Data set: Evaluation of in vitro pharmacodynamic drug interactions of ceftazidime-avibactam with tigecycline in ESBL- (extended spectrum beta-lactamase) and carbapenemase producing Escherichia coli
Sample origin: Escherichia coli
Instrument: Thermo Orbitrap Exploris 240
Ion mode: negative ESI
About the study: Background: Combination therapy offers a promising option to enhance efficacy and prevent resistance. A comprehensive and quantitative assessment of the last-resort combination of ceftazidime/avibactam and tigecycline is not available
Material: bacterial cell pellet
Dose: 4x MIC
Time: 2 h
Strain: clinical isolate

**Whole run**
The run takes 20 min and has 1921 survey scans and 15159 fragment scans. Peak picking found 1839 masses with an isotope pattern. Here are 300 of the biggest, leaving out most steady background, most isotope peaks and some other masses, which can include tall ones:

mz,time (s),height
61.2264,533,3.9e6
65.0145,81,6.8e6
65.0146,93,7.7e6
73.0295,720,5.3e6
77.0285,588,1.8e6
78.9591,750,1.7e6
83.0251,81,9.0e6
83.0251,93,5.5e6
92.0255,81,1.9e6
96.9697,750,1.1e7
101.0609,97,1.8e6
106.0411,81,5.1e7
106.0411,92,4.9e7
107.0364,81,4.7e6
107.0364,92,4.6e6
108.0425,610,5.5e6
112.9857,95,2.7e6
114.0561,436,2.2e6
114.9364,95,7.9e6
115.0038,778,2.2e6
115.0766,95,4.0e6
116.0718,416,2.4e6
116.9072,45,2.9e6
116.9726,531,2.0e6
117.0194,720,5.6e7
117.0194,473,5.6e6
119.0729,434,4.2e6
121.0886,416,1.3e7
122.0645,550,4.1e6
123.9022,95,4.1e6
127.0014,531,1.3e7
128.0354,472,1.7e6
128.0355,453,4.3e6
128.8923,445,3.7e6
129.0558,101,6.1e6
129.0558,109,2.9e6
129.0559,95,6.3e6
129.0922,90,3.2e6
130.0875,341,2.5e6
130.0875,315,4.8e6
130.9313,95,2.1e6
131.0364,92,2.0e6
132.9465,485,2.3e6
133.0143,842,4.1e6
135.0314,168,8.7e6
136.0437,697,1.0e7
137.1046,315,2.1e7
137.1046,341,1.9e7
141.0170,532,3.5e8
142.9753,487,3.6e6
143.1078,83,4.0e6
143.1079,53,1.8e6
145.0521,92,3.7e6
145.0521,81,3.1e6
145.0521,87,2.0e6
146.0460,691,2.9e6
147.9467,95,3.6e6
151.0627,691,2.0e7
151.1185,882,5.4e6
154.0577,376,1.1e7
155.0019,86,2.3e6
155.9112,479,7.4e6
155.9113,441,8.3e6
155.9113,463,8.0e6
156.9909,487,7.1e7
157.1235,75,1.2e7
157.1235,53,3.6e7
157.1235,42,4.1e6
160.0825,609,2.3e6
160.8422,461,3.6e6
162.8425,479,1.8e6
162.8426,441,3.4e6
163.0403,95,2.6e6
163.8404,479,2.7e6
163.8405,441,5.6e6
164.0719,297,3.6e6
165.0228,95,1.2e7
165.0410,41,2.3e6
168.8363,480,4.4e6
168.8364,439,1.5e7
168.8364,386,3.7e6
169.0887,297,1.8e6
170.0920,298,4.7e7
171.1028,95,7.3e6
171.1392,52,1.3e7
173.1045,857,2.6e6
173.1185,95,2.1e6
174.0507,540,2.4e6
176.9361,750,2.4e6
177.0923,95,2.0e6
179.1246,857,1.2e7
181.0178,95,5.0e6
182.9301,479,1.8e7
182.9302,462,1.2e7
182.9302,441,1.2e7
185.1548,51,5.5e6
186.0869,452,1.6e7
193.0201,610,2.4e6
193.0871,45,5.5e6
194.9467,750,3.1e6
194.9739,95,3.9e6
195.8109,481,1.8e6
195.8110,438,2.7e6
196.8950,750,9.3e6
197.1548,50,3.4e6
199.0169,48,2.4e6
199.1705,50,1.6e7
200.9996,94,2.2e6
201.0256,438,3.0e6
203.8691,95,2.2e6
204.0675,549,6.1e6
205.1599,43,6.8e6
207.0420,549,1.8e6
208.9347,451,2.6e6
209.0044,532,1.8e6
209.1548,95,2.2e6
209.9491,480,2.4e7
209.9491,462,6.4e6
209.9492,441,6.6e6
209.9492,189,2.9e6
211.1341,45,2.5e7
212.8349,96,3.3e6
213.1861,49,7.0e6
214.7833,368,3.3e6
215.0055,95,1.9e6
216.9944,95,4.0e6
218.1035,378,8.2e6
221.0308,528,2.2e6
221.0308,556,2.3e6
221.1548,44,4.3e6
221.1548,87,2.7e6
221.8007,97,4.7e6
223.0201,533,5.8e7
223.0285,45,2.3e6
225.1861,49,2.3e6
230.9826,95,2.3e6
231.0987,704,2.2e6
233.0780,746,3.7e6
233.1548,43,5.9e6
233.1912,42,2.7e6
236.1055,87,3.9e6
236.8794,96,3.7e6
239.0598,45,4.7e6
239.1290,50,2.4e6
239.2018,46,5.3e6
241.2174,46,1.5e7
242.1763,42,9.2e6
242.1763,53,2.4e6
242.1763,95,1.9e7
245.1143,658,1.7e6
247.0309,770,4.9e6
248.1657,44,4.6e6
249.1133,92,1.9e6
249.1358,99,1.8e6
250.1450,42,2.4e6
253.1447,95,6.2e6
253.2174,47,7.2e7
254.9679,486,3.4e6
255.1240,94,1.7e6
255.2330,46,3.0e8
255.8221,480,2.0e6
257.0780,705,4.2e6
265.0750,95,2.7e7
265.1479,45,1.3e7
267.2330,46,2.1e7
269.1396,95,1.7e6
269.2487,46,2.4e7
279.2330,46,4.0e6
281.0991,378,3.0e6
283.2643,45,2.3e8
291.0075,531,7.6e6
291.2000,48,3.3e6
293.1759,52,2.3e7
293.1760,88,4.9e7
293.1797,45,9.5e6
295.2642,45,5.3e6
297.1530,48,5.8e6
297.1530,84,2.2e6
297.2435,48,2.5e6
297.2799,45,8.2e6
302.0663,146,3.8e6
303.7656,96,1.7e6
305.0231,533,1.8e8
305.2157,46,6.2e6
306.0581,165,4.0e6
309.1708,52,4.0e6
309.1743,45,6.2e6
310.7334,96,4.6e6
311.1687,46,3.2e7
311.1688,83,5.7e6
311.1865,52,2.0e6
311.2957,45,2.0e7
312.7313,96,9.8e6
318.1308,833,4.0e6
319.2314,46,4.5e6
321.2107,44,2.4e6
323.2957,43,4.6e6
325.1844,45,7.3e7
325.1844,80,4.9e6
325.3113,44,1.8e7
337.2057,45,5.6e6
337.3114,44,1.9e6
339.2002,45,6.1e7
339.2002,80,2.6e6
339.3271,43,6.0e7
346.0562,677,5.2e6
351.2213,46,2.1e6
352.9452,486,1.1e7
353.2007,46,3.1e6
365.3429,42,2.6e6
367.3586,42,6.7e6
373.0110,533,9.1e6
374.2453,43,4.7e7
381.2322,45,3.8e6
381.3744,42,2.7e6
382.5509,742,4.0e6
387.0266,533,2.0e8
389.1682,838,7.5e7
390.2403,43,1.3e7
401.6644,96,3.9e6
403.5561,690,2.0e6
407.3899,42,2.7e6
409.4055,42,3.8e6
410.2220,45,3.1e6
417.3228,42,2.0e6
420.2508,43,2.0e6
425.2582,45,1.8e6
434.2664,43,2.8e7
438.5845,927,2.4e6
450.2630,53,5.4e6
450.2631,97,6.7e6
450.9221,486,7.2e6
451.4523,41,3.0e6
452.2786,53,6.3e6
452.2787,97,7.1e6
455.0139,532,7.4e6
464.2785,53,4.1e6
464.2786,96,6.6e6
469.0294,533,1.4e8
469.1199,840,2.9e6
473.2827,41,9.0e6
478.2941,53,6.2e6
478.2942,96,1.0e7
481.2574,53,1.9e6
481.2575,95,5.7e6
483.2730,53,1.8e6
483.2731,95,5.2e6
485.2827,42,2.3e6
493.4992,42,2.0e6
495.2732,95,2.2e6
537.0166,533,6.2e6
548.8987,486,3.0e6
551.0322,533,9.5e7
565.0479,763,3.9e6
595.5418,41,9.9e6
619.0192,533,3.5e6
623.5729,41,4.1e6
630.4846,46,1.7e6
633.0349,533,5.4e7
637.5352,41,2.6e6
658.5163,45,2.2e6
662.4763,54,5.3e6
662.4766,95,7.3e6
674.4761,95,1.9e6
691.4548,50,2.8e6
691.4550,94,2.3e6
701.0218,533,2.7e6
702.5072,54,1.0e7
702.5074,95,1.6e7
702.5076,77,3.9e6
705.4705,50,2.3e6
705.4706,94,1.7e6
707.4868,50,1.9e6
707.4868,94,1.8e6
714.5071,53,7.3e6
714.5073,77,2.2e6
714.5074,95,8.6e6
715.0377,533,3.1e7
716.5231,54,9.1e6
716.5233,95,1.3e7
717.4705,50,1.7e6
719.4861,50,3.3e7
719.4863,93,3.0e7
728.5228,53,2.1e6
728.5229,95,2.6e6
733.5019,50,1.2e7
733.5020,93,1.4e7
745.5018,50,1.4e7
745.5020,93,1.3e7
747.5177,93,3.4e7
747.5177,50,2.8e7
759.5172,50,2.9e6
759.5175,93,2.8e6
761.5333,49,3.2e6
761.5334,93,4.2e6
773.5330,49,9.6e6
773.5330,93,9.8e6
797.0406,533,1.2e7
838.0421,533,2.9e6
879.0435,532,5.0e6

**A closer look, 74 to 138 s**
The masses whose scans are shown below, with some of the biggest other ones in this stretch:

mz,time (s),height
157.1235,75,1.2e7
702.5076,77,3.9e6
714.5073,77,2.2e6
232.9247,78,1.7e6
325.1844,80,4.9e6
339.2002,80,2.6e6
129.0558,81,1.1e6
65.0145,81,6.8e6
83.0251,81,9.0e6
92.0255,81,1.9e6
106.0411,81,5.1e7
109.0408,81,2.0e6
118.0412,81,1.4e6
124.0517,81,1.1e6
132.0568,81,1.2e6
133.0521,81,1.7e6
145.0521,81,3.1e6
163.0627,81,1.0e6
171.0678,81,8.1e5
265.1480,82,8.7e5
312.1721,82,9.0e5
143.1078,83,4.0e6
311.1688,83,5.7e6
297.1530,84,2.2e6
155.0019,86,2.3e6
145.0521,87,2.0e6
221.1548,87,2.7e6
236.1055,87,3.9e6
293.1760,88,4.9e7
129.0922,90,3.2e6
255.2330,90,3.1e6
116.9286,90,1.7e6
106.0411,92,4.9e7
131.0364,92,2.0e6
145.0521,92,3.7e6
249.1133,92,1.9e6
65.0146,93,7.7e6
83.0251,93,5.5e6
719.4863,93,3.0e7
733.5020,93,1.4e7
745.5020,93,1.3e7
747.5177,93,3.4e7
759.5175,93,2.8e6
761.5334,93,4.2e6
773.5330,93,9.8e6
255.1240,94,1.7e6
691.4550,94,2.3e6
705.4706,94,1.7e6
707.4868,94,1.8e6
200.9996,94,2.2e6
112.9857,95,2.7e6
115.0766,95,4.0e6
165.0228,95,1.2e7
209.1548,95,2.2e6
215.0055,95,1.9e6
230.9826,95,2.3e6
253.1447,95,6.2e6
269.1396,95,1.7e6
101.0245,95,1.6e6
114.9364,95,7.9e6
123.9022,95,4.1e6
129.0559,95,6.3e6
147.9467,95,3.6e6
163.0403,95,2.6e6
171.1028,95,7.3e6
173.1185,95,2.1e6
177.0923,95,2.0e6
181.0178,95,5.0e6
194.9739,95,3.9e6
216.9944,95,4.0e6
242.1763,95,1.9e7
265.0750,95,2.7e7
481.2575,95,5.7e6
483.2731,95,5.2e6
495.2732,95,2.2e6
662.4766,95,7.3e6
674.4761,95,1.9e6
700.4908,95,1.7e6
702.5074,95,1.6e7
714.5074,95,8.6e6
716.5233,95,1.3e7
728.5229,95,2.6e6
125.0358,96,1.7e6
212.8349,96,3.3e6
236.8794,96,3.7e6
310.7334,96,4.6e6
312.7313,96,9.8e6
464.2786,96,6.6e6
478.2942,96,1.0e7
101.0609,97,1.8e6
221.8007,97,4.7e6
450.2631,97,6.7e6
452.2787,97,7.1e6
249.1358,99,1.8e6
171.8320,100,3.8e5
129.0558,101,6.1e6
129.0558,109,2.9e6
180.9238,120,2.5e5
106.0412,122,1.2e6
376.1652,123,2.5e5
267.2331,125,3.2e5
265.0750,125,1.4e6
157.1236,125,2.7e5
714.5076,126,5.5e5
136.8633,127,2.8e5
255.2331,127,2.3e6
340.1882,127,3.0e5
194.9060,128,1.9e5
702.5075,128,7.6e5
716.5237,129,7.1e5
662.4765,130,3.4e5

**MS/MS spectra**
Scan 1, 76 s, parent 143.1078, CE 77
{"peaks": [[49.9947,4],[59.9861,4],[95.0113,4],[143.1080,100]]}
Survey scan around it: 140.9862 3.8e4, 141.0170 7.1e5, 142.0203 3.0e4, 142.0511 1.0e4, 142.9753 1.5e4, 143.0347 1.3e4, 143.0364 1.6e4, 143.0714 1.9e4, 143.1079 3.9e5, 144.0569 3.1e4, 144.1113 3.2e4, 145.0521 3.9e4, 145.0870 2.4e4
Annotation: Ion formula C8H15O2-; adduct and structure open.

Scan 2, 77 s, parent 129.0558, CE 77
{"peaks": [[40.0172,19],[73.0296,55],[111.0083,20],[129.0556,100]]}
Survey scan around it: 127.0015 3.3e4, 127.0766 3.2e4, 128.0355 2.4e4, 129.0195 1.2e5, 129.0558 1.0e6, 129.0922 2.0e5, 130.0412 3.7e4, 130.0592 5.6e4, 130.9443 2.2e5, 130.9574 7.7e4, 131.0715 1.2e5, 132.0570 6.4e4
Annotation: C6H9O3-; most likely C6H10O3 as [M-H]-. No structure assigned. Confidence 0.78.
Possible structures for C6H10O3 [M-H]- (probability):
  2,3-dihydroxy-4-methylcyclopentan-1-one, CC1CC(=O)C(O)C1O (0.06)
  4-hydroxy-2,4-dimethyloxolan-3-one, CC1OCC(C)(O)C1=O (0.04)
  Propionic anhydride, CCC(=O)OC(=O)CC (0.03)
  not listed (0.87)
Assigned peaks:
  73.0296 = C3H5O2-
  129.0556 = C6H9O3- precursor

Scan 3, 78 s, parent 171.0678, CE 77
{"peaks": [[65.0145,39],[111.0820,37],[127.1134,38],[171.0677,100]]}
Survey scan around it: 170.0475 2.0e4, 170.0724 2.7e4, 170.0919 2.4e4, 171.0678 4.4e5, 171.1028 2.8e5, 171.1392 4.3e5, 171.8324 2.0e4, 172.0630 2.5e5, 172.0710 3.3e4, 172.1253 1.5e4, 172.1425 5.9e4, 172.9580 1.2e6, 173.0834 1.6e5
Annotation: Ion formula probably C9H7N4-. A better scan would help confirm this. The spectrum may be mixed.

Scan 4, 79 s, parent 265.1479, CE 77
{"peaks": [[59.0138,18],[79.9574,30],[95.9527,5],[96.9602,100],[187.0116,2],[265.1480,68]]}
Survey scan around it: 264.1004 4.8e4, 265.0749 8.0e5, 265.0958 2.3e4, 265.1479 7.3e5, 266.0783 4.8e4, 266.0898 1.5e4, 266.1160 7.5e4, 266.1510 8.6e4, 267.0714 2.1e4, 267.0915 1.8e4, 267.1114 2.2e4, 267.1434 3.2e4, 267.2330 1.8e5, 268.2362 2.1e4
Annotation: Dodecyl sulfate, CCCCCCCCCCCCOS(=O)(=O)O or a close isomer (C12H26O4S, [M-H]-). Confidence 0.91. Class: Organic sulfuric acids and derivatives.
Assigned peaks:
  59.0138 = C2H3O2-
  96.9602 = HO4S-
  265.1480 = C12H25O4S- precursor

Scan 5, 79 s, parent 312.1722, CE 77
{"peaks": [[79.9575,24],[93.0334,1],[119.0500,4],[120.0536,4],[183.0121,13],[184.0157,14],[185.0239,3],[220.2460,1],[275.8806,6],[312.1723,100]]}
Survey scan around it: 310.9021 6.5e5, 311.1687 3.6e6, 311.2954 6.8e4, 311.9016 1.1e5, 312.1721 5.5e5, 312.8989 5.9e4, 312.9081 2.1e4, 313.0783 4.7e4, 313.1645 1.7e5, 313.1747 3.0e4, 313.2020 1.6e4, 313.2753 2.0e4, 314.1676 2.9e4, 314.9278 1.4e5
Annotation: C17H27O3S-; most likely C17H28O3S as [M-H]-. No structure assigned. What was isolated is the M+1 isotope of that ion. Confidence 0.93.

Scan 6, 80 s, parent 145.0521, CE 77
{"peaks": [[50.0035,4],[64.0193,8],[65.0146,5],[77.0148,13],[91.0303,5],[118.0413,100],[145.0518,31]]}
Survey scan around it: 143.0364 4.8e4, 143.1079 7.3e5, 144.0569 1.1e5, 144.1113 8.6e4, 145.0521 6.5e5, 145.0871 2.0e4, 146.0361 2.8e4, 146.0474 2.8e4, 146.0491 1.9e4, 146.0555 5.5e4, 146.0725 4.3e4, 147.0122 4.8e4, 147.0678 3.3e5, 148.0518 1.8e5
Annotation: C7H5N4-; most likely C7H6N4 as [M-H]-. No structure assigned. A better scan would help confirm this. Confidence 0.92.
Assigned peaks:
  50.0035 = C3N-
  64.0193 = C4H2N-
  65.0146 = C3HN2-
  77.0148 = C4HN2-
  91.0303 = C5H3N2-
  118.0413 = C6H4N3-
  145.0518 = C7H5N4- precursor

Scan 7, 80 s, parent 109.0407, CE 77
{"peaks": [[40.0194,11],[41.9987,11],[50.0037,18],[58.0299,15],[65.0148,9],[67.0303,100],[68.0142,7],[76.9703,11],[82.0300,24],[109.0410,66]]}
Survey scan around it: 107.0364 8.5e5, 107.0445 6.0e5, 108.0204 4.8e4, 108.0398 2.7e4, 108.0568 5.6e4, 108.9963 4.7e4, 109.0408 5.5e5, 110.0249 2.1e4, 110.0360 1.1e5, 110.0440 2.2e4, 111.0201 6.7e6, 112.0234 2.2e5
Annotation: C5H5N2O-; most likely C5H6N2O as [M-H]-. No structure assigned. Confidence 0.99.
Possible structures for C5H6N2O [M-H]- (probability):
  N-[(Z)-2-cyanoethenyl]acetamide, CC(=O)NC=CC#N (0.31)
  N-(1-cyanoethenyl)acetamide, C=C(C#N)NC(C)=O (0.08)
  not listed (0.61)
Assigned peaks:
  40.0194 = C2H2N-
  41.9987 = CNO-
  50.0037 = C3N-
  65.0148 = C3HN2-
  67.0303 = C3H3N2-
  68.0142 = C3H2NO-
  82.0300 = C4H4NO-
  109.0410 = C5H5N2O- precursor

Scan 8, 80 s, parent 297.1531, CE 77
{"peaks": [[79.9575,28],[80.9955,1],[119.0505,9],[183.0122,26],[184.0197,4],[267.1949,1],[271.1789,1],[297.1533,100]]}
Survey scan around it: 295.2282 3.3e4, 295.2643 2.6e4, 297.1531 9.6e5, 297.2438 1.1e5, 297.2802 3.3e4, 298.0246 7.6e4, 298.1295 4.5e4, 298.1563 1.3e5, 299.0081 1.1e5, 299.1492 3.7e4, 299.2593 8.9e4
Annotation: Tentatively 4-decan-3-ylbenzenesulfonic acid, CCCCCCCC(CC)c1ccc(S(=O)(=O)O)cc1 or a related isomer (C16H26O3S, [M-H]-). Confidence 0.51. Class: Benzene and substituted derivatives.
Possible structures for C16H26O3S [M-H]- (probability):
  4-decan-3-ylbenzenesulfonic acid, CCCCCCCC(CC)c1ccc(S(=O)(=O)O)cc1 (0.26)
  4-decan-5-ylbenzenesulfonic acid, CCCCCC(CCCC)c1ccc(S(=O)(=O)O)cc1 (0.13)
  C10-LAS, CCCCCCC(CCC)c1ccc(S(=O)(=O)O)cc1 (0.10)
  4-decan-2-ylbenzenesulfonic acid, CCCCCCCCC(C)c1ccc(S(=O)(=O)O)cc1 (0.09)
  not listed (0.42)
Assigned peaks:
  119.0505 = C8H7O-
  183.0122 = C8H7O3S-
  184.0197 = C8H8O3S-•
  297.1533 = C16H25O3S- precursor

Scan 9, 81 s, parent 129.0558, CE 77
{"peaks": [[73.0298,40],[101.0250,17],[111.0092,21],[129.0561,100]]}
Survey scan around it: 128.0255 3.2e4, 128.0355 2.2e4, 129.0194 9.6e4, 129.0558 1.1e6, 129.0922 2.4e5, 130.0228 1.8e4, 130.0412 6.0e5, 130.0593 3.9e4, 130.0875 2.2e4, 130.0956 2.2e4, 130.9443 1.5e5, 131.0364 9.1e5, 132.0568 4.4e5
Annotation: C6H9O3-; most likely C6H10O3 as [M-H]-. No structure assigned. Confidence 0.71.
Assigned peaks:
  73.0298 = C3H5O2-
  101.0250 = C4H5O3-
  129.0561 = C6H9O3- precursor

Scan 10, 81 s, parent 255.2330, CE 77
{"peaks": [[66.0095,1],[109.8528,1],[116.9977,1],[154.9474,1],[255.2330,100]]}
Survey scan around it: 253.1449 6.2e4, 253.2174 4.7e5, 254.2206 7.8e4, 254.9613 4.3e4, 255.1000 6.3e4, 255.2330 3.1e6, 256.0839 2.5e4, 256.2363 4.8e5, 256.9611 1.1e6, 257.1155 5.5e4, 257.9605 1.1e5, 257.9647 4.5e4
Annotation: Ion formula C16H31O2-; adduct and structure open. Possibly formed in the source.

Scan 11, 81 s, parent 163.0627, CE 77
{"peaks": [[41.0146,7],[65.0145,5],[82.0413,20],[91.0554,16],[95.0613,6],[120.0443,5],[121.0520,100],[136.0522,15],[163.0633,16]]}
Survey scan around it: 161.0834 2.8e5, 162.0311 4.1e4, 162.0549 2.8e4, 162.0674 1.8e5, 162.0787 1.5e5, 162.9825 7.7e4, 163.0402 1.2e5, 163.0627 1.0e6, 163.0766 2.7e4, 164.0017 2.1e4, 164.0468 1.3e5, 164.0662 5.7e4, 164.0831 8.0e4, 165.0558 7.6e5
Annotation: C7H7N4O-; most likely C7H8N4O as [M-H]-. No structure assigned. Confidence 0.97.
Possible structures for C7H8N4O [M-H]- (probability):
  2,5-dimethyl-1H-[1,2,4]triazolo[1,5-a]pyrimidin-7-one, Cc1cc(=O)n2[nH]c(C)nc2n1 (0.14)
  2-amino-5-methyl-6H-pyrazolo[1,5-a]pyrimidin-7-one, CC1=Nc2cc(N)nn2C(=O)C1 (0.03)
  not listed (0.83)
Assigned peaks:
  65.0145 = C3HN2-
  82.0413 = C3H4N3-
  95.0613 = C5H7N2-
  121.0520 = C5H5N4-
  136.0522 = C6H6N3O-
  163.0633 = C7H7N4O- precursor

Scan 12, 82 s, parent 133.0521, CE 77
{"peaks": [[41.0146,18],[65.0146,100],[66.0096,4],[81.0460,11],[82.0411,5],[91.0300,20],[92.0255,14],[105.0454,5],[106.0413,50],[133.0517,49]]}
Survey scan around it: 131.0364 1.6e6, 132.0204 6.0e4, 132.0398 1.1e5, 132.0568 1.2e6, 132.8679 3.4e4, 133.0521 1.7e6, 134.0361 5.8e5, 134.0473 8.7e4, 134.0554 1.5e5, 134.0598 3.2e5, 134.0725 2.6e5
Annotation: C6H5N4-; most likely C6H6N4 as [M-H]-. No structure assigned. Confidence 0.98.
Assigned peaks:
  65.0146 = C3HN2-
  91.0300 = C5H3N2-
  92.0255 = C4H2N3-
  106.0413 = C5H4N3-
  133.0517 = C6H5N4- precursor

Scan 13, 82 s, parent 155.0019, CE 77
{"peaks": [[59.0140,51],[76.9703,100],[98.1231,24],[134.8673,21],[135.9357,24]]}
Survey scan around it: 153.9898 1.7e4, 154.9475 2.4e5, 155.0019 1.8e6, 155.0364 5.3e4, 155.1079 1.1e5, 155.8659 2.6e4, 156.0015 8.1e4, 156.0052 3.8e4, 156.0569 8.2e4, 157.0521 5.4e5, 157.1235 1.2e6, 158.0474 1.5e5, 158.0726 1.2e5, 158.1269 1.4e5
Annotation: Ion formula probably C3H7O5S-. Confidence 0.89.
Possible structures for C3H8O5S [M-H]- (probability):
  methyl 2,2-dihydroxyethanesulfonate, COS(=O)(=O)CC(O)O (0.10)
  not listed (0.90)
Assigned peaks:
  59.0140 = C2H3O2-
  76.9703 = CHO2S-

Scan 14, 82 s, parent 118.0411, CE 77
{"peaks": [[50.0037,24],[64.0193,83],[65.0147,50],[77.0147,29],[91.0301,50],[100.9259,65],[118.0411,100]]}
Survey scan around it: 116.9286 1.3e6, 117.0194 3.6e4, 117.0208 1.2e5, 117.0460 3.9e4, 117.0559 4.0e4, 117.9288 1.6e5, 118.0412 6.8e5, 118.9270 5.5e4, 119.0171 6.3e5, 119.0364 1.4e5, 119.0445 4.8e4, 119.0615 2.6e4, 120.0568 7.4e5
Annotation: Elutes with scan 6, whose fragments include this mass, so it may be a piece formed before the scan. Without that clue: C6H4N3-; most likely C6H5N3 as [M-H]-. No structure assigned. Confidence 0.98.
Possible structures for C6H5N3 [M-H]- (probability):
  5H-pyrrolo[2,3-b]pyrazine, c1cnc2[nH]ccc2n1 (0.07)
  propane-1,1,3-tricarbonitrile, N#CCCC(C#N)C#N (0.05)
  Pyrazolopyrimidine, c1cnc2ccnn2c1 (0.03)
  not listed (0.85)
Assigned peaks:
  50.0037 = C3N-
  64.0193 = C4H2N-
  65.0147 = C3HN2-
  77.0147 = C4HN2-
  91.0301 = C5H3N2-
  118.0411 = C6H4N3- precursor

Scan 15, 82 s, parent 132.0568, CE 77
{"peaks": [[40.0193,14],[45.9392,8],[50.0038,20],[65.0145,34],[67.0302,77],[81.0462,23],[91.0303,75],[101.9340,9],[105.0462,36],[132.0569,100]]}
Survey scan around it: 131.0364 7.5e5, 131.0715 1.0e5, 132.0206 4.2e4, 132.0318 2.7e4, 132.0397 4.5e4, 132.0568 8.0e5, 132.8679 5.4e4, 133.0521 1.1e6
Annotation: Ion formula C7H6N3-; adduct and structure open. Confidence 1.00.
Assigned peaks:
  40.0193 = C2H2N-
  50.0038 = C3N-
  65.0145 = C3HN2-
  67.0302 = C3H3N2-
  91.0303 = C5H3N2-
  105.0462 = C6H5N2-
  132.0569 = C7H6N3- precursor

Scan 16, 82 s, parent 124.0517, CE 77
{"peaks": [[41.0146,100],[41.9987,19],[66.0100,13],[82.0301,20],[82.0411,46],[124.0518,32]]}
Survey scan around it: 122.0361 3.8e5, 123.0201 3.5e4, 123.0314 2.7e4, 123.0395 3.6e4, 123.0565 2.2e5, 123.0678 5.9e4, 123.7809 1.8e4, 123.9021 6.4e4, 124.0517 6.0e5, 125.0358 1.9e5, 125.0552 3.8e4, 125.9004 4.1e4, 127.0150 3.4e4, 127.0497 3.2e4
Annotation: C5H6N3O-; most likely C5H7N3O as [M-H]-. No structure assigned. Confidence 0.99.
Possible structures for C5H7N3O [M-H]- (probability):
  CC1=NC(=N)NC(=O)C1 (in silico) (0.06)
  6-amino-2-imino-3H-pyridin-4-ol, N=C1CC(O)=CC(N)=N1 (0.04)
  not listed (0.90)
Assigned peaks:
  41.9987 = CNO-
  82.0301 = C4H4NO-
  82.0411 = C3H4N3-
  124.0518 = C5H6N3O- precursor

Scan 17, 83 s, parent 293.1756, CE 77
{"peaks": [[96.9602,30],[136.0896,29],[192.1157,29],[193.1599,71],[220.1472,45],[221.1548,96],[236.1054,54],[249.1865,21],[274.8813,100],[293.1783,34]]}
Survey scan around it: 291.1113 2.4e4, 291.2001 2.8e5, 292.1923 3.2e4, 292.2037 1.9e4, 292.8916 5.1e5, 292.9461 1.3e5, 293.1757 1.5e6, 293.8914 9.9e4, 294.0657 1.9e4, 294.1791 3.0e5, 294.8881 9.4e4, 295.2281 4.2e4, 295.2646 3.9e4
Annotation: Mass differences fit CO2 to 249.1865.

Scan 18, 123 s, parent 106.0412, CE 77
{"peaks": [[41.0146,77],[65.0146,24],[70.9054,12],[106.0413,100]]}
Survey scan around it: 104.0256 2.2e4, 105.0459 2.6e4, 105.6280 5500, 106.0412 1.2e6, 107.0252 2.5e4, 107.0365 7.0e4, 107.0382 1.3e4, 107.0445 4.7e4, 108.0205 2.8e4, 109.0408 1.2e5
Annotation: C5H4N3-; most likely C5H5N3 as [M-H]-. No structure assigned. Confidence 0.89.
Assigned peaks:
  65.0146 = C3HN2-
  106.0413 = C5H4N3- precursor

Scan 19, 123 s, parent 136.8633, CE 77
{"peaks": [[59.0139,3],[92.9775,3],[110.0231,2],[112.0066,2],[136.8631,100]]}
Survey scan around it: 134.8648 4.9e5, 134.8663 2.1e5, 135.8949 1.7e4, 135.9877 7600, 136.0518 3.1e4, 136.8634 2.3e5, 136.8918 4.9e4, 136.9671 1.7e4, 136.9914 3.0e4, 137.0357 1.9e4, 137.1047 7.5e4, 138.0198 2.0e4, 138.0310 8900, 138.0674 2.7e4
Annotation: Likely inorganic or metal-containing ion. A better scan would help confirm this. Confidence 0.78.

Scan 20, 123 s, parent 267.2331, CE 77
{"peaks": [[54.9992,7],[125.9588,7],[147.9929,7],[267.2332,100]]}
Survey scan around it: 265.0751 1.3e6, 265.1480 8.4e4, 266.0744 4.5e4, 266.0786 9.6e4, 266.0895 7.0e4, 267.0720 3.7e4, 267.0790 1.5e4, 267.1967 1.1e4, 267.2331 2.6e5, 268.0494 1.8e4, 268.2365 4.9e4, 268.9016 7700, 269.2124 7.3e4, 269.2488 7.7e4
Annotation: Ion formula probably C17H31O2-.

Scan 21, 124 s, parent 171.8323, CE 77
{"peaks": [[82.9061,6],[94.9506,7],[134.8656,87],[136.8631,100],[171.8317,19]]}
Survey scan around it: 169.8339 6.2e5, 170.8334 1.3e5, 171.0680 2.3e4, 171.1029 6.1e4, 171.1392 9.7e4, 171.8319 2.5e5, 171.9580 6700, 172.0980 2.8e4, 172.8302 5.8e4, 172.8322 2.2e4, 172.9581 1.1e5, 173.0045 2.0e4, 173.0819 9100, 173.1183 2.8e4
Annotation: Likely inorganic or metal-containing ion. Confidence 0.65.

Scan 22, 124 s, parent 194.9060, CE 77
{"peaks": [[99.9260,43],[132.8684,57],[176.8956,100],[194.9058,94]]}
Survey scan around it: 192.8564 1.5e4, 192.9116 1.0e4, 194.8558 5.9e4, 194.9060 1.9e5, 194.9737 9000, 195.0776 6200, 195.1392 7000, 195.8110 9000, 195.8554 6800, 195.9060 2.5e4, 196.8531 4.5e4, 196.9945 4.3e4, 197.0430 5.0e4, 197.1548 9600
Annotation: Likely inorganic or metal-containing ion. A better scan would help confirm this. Confidence 0.78.

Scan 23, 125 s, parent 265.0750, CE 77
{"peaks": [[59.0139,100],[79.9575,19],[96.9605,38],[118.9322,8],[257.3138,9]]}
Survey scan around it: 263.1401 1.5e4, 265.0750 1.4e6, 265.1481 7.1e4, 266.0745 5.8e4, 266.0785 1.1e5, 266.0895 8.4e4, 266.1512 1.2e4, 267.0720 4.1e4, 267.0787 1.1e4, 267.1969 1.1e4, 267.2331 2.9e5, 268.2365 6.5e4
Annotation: C10H17O6S-; most likely C10H18O6S as [M-H]-. No structure assigned. A better scan would help confirm this. Confidence 0.74.
Assigned peaks:
  59.0139 = C2H3O2-
  96.9605 = HO4S-

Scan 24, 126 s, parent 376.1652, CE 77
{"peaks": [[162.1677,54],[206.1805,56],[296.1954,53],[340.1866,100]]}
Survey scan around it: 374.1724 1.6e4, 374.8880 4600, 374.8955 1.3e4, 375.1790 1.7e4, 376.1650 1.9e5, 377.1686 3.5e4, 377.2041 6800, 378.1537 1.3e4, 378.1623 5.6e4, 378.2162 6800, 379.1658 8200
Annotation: Ion formula C16H27ClN3O5-; adduct and structure open. Another ion of the same compound would help confirm this.

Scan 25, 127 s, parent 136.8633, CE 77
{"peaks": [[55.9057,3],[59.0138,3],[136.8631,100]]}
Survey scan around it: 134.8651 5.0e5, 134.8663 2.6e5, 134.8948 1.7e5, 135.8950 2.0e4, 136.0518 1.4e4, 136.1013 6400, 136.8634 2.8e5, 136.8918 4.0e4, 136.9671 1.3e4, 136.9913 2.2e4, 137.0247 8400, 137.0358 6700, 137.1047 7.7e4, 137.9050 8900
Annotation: Likely inorganic or metal-containing ion. A better scan would help confirm this. Confidence 0.78.

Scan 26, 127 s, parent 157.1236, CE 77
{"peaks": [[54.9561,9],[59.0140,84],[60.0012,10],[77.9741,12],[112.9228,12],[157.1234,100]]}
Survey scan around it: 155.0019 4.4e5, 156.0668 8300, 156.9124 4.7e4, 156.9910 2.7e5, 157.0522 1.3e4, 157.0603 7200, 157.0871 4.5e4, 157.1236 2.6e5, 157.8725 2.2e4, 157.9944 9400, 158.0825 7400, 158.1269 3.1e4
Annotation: C9H17O2-; most likely C9H18O2 as [M-H]-. No structure assigned. Confidence 0.85. The spectrum may be mixed.
Possible structures for C9H18O2 [M-H]- (probability):
  Heptyl acetate, CCCCCCCOC(C)=O (0.34)
  not listed (0.66)
Assigned peaks:
  59.0140 = C2H3O2-
  157.1234 = C9H17O2- precursor

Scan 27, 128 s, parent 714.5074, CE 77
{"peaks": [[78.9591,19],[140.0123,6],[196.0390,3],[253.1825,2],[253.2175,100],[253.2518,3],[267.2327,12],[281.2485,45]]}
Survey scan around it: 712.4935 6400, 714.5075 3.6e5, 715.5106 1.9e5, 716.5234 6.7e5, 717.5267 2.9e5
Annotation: The fragments point to phosphatidylethanolamine: PE 16:1_18:1, C39H74NO8P, [M-H]-.
Assigned peaks:
  78.9591 = O3P-
  140.0123 = C2H7NO4P-
  253.2175 = C16H29O2-
  267.2327 = C17H31O2-
  281.2485 = C18H33O2-

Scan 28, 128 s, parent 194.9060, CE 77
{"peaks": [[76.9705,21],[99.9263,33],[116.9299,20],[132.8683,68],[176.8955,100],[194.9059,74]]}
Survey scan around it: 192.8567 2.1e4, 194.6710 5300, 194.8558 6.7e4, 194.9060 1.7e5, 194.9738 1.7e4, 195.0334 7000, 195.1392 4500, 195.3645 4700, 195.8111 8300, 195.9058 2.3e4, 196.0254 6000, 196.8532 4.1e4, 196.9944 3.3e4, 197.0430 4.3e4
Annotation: Likely inorganic or metal-containing ion. Confidence 0.80.

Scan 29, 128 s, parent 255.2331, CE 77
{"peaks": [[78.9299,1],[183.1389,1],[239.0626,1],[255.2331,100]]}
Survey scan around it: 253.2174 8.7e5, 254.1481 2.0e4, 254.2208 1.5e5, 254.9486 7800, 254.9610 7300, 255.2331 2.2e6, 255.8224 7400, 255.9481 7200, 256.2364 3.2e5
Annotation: Ion formula C16H31O2-; adduct and structure open. Possibly formed in the source.

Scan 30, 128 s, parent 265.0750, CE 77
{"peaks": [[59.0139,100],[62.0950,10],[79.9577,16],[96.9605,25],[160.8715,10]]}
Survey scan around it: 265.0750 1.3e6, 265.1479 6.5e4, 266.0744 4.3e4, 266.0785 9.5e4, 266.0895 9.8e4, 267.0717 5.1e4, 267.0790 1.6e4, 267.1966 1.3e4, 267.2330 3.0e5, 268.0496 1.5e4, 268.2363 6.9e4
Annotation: C10H17O6S-; most likely C10H18O6S as [M-H]-. No structure assigned. A better scan would help confirm this. Confidence 0.74.
Assigned peaks:
  59.0139 = C2H3O2-
  96.9605 = HO4S-

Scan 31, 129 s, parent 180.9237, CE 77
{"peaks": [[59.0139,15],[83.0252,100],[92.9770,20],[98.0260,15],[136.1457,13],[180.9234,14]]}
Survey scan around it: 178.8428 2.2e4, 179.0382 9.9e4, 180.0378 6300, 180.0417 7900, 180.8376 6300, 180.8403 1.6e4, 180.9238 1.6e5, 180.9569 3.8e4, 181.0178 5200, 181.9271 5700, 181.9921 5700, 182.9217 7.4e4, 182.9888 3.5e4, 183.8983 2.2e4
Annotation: Unassigned.

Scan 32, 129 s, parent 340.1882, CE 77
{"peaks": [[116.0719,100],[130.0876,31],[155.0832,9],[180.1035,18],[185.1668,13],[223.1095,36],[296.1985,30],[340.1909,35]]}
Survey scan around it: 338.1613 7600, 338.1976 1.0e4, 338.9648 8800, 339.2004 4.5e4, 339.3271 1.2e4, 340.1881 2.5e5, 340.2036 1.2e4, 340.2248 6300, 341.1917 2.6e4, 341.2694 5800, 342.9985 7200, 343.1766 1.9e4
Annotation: Ion formula C16H26N3O5-; adduct and structure open. Confidence 0.99.
Assigned peaks:
  116.0719 = C5H10NO2-
  130.0876 = C6H12NO2-
  155.0832 = C7H11N2O2-
  180.1035 = C10H14NO2-
  185.1668 = C10H21N2O-
  223.1095 = C11H15N2O3-
  296.1985 = C15H26N3O3-
  340.1909 = C16H26N3O5- precursor

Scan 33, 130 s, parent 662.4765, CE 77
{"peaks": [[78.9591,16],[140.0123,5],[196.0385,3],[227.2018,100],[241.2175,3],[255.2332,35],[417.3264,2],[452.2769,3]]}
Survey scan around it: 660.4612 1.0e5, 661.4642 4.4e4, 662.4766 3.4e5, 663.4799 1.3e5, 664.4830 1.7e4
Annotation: Fragments are those of a phosphatidylethanolamine. Mass fits PE 14:0_16:0, C35H70NO8P, as [M-H]-.
Assigned peaks:
  78.9591 = O3P-
  140.0123 = C2H7NO4P-
  227.2018 = C14H27O2-
  255.2332 = C16H31O2-

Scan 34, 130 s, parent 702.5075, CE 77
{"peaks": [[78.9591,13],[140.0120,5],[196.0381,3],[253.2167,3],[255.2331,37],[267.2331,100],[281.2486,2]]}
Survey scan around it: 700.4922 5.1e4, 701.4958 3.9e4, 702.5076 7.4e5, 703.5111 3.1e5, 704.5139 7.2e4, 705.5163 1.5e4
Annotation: PE 16:0_17:1, C38H74NO8P, [M-H]-; phosphatidylethanolamine by its class-specific fragments.
Assigned peaks:
  78.9591 = O3P-
  140.0120 = C2H7NO4P-
  255.2331 = C16H31O2-
  267.2331 = C17H31O2-

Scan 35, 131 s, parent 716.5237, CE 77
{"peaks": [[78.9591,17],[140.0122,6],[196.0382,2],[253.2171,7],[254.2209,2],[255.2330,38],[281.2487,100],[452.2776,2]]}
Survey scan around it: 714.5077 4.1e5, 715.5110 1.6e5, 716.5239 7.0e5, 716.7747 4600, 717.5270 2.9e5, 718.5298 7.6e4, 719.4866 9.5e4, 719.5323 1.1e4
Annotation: Fragments are those of a phosphatidylethanolamine. Mass fits PE 16:0_18:1, C39H76NO8P, as [M-H]-.
Assigned peaks:
  78.9591 = O3P-
  140.0122 = C2H7NO4P-
  253.2171 = C16H29O2-
  255.2330 = C16H31O2-
  281.2487 = C18H33O2-

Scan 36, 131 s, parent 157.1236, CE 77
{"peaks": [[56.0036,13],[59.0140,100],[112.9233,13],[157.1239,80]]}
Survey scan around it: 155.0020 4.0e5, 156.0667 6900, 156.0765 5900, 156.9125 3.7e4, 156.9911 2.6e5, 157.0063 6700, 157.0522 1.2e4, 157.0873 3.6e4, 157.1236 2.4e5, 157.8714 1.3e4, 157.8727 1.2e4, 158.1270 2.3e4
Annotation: C9H17O2-; most likely C9H18O2 as [M-H]-. No structure assigned. Confidence 0.82. The spectrum may be mixed.
Possible structures for C9H18O2 [M-H]- (probability):
  Heptyl acetate, CCCCCCCOC(C)=O (0.28)
  not listed (0.72)
Assigned peaks:
  59.0140 = C2H3O2-
  157.1239 = C9H17O2- precursor

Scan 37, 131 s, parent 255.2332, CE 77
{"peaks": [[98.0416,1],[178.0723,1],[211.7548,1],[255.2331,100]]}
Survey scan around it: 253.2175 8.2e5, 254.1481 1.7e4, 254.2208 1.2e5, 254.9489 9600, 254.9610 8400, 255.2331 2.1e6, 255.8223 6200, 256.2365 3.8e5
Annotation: Ion formula C16H31O2-; adduct and structure open. Possibly formed in the source.

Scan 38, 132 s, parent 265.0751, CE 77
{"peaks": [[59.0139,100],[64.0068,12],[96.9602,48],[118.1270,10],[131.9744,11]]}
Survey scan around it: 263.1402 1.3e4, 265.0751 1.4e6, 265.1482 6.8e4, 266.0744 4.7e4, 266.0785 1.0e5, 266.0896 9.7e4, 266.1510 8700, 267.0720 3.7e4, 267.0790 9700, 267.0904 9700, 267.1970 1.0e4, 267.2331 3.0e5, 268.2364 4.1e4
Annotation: Ion formula probably C10H17O6S-. Confidence 0.71.
Assigned peaks:
  59.0139 = C2H3O2-
  96.9602 = HO4S-

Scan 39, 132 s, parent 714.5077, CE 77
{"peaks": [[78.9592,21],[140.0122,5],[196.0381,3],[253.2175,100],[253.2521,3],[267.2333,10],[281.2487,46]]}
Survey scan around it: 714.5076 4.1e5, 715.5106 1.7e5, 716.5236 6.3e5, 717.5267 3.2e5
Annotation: The fragments point to phosphatidylethanolamine: PE 16:1_18:1, C39H74NO8P, [M-H]-. Double-bond positions are not determined.
Assigned peaks:
  78.9592 = O3P-
  140.0122 = C2H7NO4P-
  253.2175 = C16H29O2-
  267.2333 = C17H31O2-
  281.2487 = C18H33O2-

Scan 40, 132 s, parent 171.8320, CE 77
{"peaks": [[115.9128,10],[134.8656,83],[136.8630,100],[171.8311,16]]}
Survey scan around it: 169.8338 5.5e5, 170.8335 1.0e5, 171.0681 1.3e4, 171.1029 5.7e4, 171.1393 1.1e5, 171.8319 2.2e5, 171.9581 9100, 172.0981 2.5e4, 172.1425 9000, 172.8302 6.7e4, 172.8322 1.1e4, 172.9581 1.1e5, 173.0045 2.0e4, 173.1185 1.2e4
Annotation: Likely inorganic or metal-containing ion. A better scan would help confirm this. Confidence 0.78.

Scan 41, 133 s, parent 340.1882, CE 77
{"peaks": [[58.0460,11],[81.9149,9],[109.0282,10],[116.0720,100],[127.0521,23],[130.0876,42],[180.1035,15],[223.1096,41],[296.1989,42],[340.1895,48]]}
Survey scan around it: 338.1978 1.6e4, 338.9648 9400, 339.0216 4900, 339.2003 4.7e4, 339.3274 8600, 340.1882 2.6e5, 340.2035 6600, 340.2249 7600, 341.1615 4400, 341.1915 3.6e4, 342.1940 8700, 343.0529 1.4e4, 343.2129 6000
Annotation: C16H26N3O5-; most likely C16H27N3O5 as [M-H]-. No structure assigned. Confidence 0.94.
Assigned peaks:
  109.0282 = C4H3N3O-•
  116.0720 = C5H10NO2-
  127.0521 = C5H7N2O2-
  130.0876 = C6H12NO2-
  180.1035 = C10H14NO2-
  223.1096 = C11H15N2O3-
  296.1989 = C15H26N3O3-
  340.1895 = C16H26N3O5- precursor

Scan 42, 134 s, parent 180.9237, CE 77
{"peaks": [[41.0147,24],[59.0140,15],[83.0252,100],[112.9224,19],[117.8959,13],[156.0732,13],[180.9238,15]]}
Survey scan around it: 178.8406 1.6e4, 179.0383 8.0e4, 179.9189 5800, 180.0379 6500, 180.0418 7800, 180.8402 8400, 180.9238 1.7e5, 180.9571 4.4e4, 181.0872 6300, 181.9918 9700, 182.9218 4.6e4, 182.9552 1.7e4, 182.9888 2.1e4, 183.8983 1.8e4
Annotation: No annotation.

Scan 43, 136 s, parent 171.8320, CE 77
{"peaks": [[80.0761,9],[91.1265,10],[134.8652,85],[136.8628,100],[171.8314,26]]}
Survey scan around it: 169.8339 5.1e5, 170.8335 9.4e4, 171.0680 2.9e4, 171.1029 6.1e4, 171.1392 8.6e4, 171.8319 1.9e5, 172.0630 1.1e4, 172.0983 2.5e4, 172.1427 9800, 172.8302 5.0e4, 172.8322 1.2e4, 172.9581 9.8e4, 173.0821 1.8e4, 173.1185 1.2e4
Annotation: Likely inorganic or metal-containing ion. A better scan would help confirm this. Confidence 0.78.

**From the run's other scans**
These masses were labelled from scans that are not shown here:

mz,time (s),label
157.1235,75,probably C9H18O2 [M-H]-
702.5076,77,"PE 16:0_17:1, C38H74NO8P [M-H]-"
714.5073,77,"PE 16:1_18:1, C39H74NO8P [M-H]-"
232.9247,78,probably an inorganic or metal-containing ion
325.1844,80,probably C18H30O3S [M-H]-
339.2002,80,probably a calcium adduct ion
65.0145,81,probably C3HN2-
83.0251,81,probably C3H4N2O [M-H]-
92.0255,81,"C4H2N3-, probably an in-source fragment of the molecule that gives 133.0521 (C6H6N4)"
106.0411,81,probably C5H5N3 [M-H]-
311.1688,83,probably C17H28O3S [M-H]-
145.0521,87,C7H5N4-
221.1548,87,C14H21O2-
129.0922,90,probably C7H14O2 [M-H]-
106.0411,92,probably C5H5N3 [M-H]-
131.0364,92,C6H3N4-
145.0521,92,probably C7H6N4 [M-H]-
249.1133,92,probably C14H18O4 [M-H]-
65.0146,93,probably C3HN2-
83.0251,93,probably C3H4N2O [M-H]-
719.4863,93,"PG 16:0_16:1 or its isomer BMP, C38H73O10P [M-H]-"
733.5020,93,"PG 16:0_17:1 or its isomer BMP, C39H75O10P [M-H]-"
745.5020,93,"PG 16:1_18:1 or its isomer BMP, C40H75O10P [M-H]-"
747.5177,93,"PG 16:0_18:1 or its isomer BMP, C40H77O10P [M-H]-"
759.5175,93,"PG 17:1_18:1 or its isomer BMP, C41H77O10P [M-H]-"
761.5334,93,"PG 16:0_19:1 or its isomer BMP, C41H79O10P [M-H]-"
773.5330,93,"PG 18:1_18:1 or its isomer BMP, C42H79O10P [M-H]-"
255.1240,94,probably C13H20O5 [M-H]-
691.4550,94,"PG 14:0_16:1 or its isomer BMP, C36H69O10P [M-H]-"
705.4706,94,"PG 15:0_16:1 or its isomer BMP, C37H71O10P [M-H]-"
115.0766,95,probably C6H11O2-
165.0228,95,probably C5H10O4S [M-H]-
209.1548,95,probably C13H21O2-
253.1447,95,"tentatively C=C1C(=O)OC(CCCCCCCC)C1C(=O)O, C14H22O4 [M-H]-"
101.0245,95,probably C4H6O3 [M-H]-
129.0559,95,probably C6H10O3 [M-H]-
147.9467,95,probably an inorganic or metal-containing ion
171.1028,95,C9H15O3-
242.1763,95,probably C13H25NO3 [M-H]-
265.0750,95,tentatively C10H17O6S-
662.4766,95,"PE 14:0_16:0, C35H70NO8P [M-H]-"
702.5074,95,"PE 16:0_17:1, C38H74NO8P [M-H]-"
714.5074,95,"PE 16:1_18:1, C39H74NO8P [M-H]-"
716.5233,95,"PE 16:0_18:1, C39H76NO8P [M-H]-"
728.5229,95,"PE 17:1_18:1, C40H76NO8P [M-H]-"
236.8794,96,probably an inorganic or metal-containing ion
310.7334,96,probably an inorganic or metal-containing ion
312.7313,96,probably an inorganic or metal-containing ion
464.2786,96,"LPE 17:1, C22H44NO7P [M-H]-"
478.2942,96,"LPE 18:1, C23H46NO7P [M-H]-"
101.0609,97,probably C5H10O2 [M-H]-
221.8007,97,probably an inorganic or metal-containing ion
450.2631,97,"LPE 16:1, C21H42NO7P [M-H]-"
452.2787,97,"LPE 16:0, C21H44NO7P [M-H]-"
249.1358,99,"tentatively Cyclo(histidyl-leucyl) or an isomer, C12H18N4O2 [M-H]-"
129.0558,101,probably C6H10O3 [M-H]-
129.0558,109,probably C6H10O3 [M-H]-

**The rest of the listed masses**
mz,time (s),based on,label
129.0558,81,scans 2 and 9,probably C6H10O3 [M-H]-
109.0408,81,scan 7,probably C5H6N2O [M-H]-
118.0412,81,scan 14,probably C6H5N3 [M-H]-
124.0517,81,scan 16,probably C5H7N3O [M-H]-
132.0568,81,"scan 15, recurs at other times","C7H6N3- (perhaps background, or a peak's tail)"
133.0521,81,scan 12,probably C6H6N4 [M-H]-
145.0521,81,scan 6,probably C7H6N4 [M-H]-
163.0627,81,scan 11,probably C7H8N4O [M-H]-
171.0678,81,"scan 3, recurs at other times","tentatively C9H7N4- (the spectrum may be mixed) (perhaps background, or a peak's tail)"
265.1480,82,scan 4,"Dodecyl sulfate or an isomer, C12H26O4S [M-H]-, usually a lab contaminant"
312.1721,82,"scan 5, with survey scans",probably an isotope peak of 311.1688
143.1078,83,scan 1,probably C8H15O2-
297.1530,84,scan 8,"tentatively 4-decan-3-ylbenzenesulfonic acid or an isomer, C16H26O3S [M-H]-, usually a lab contaminant"
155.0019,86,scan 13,tentatively C3H7O5S-
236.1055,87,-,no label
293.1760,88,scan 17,no label
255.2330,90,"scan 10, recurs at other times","probably C16H31O2- (perhaps background, or a peak's tail)"
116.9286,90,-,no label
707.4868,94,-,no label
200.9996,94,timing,probably [M+Cl]- of the molecule that gives 165.0228 (C5H10O4S)
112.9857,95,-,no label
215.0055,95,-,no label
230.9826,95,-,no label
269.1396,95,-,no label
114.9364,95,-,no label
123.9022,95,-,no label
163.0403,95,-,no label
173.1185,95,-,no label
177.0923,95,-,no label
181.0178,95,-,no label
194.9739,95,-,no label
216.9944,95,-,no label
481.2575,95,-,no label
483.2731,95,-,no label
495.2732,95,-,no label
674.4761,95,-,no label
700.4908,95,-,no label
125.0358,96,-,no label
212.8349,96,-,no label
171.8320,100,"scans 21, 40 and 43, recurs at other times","probably an inorganic or metal-containing ion (perhaps background, or a peak's tail)"
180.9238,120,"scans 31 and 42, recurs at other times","no label (perhaps background, or a peak's tail)"
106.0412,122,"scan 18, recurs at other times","probably C5H5N3 [M-H]- (perhaps background, or a peak's tail)"
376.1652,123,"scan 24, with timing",probably [M+Cl]- of the molecule that gives 340.1882 (C16H27N3O5)
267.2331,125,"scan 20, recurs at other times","tentatively C17H31O2- (perhaps background, or a peak's tail)"
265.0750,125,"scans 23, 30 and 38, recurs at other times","probably C10H18O6S [M-H]- (perhaps background, or a peak's tail)"
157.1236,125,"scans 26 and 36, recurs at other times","probably C9H18O2 [M-H]- (the spectrum may be mixed) (perhaps background, or a peak's tail)"
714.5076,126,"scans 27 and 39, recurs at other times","PE 16:1_18:1, C39H74NO8P [M-H]- (perhaps background, or a peak's tail)"
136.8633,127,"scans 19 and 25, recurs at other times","probably an inorganic or metal-containing ion (perhaps background, or a peak's tail)"
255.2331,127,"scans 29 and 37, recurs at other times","probably C16H31O2- (perhaps background, or a peak's tail)"
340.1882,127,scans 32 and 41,probably C16H27N3O5 [M-H]-
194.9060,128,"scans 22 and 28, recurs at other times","probably an inorganic or metal-containing ion (perhaps background, or a peak's tail)"
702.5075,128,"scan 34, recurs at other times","PE 16:0_17:1, C38H74NO8P [M-H]- (perhaps background, or a peak's tail)"
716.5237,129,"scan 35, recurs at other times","PE 16:0_18:1, C39H76NO8P [M-H]- (perhaps background, or a peak's tail)"
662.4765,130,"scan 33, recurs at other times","PE 14:0_16:0, C35H70NO8P [M-H]- (perhaps background, or a peak's tail)"

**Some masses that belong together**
- At 81 s, 2 masses probably come from one molecule, C6H6N4: 133.0521 [M-H]- and 92.0255 fragment.
- At 95 s, 2 masses probably come from one molecule, C5H10O4S: 165.0228 [M-H]- and 200.9996 [M+Cl]-.
- At 127 s, 2 masses probably come from one molecule, C16H27N3O5: 340.1882 [M-H]- and 376.1652 [M+Cl]-.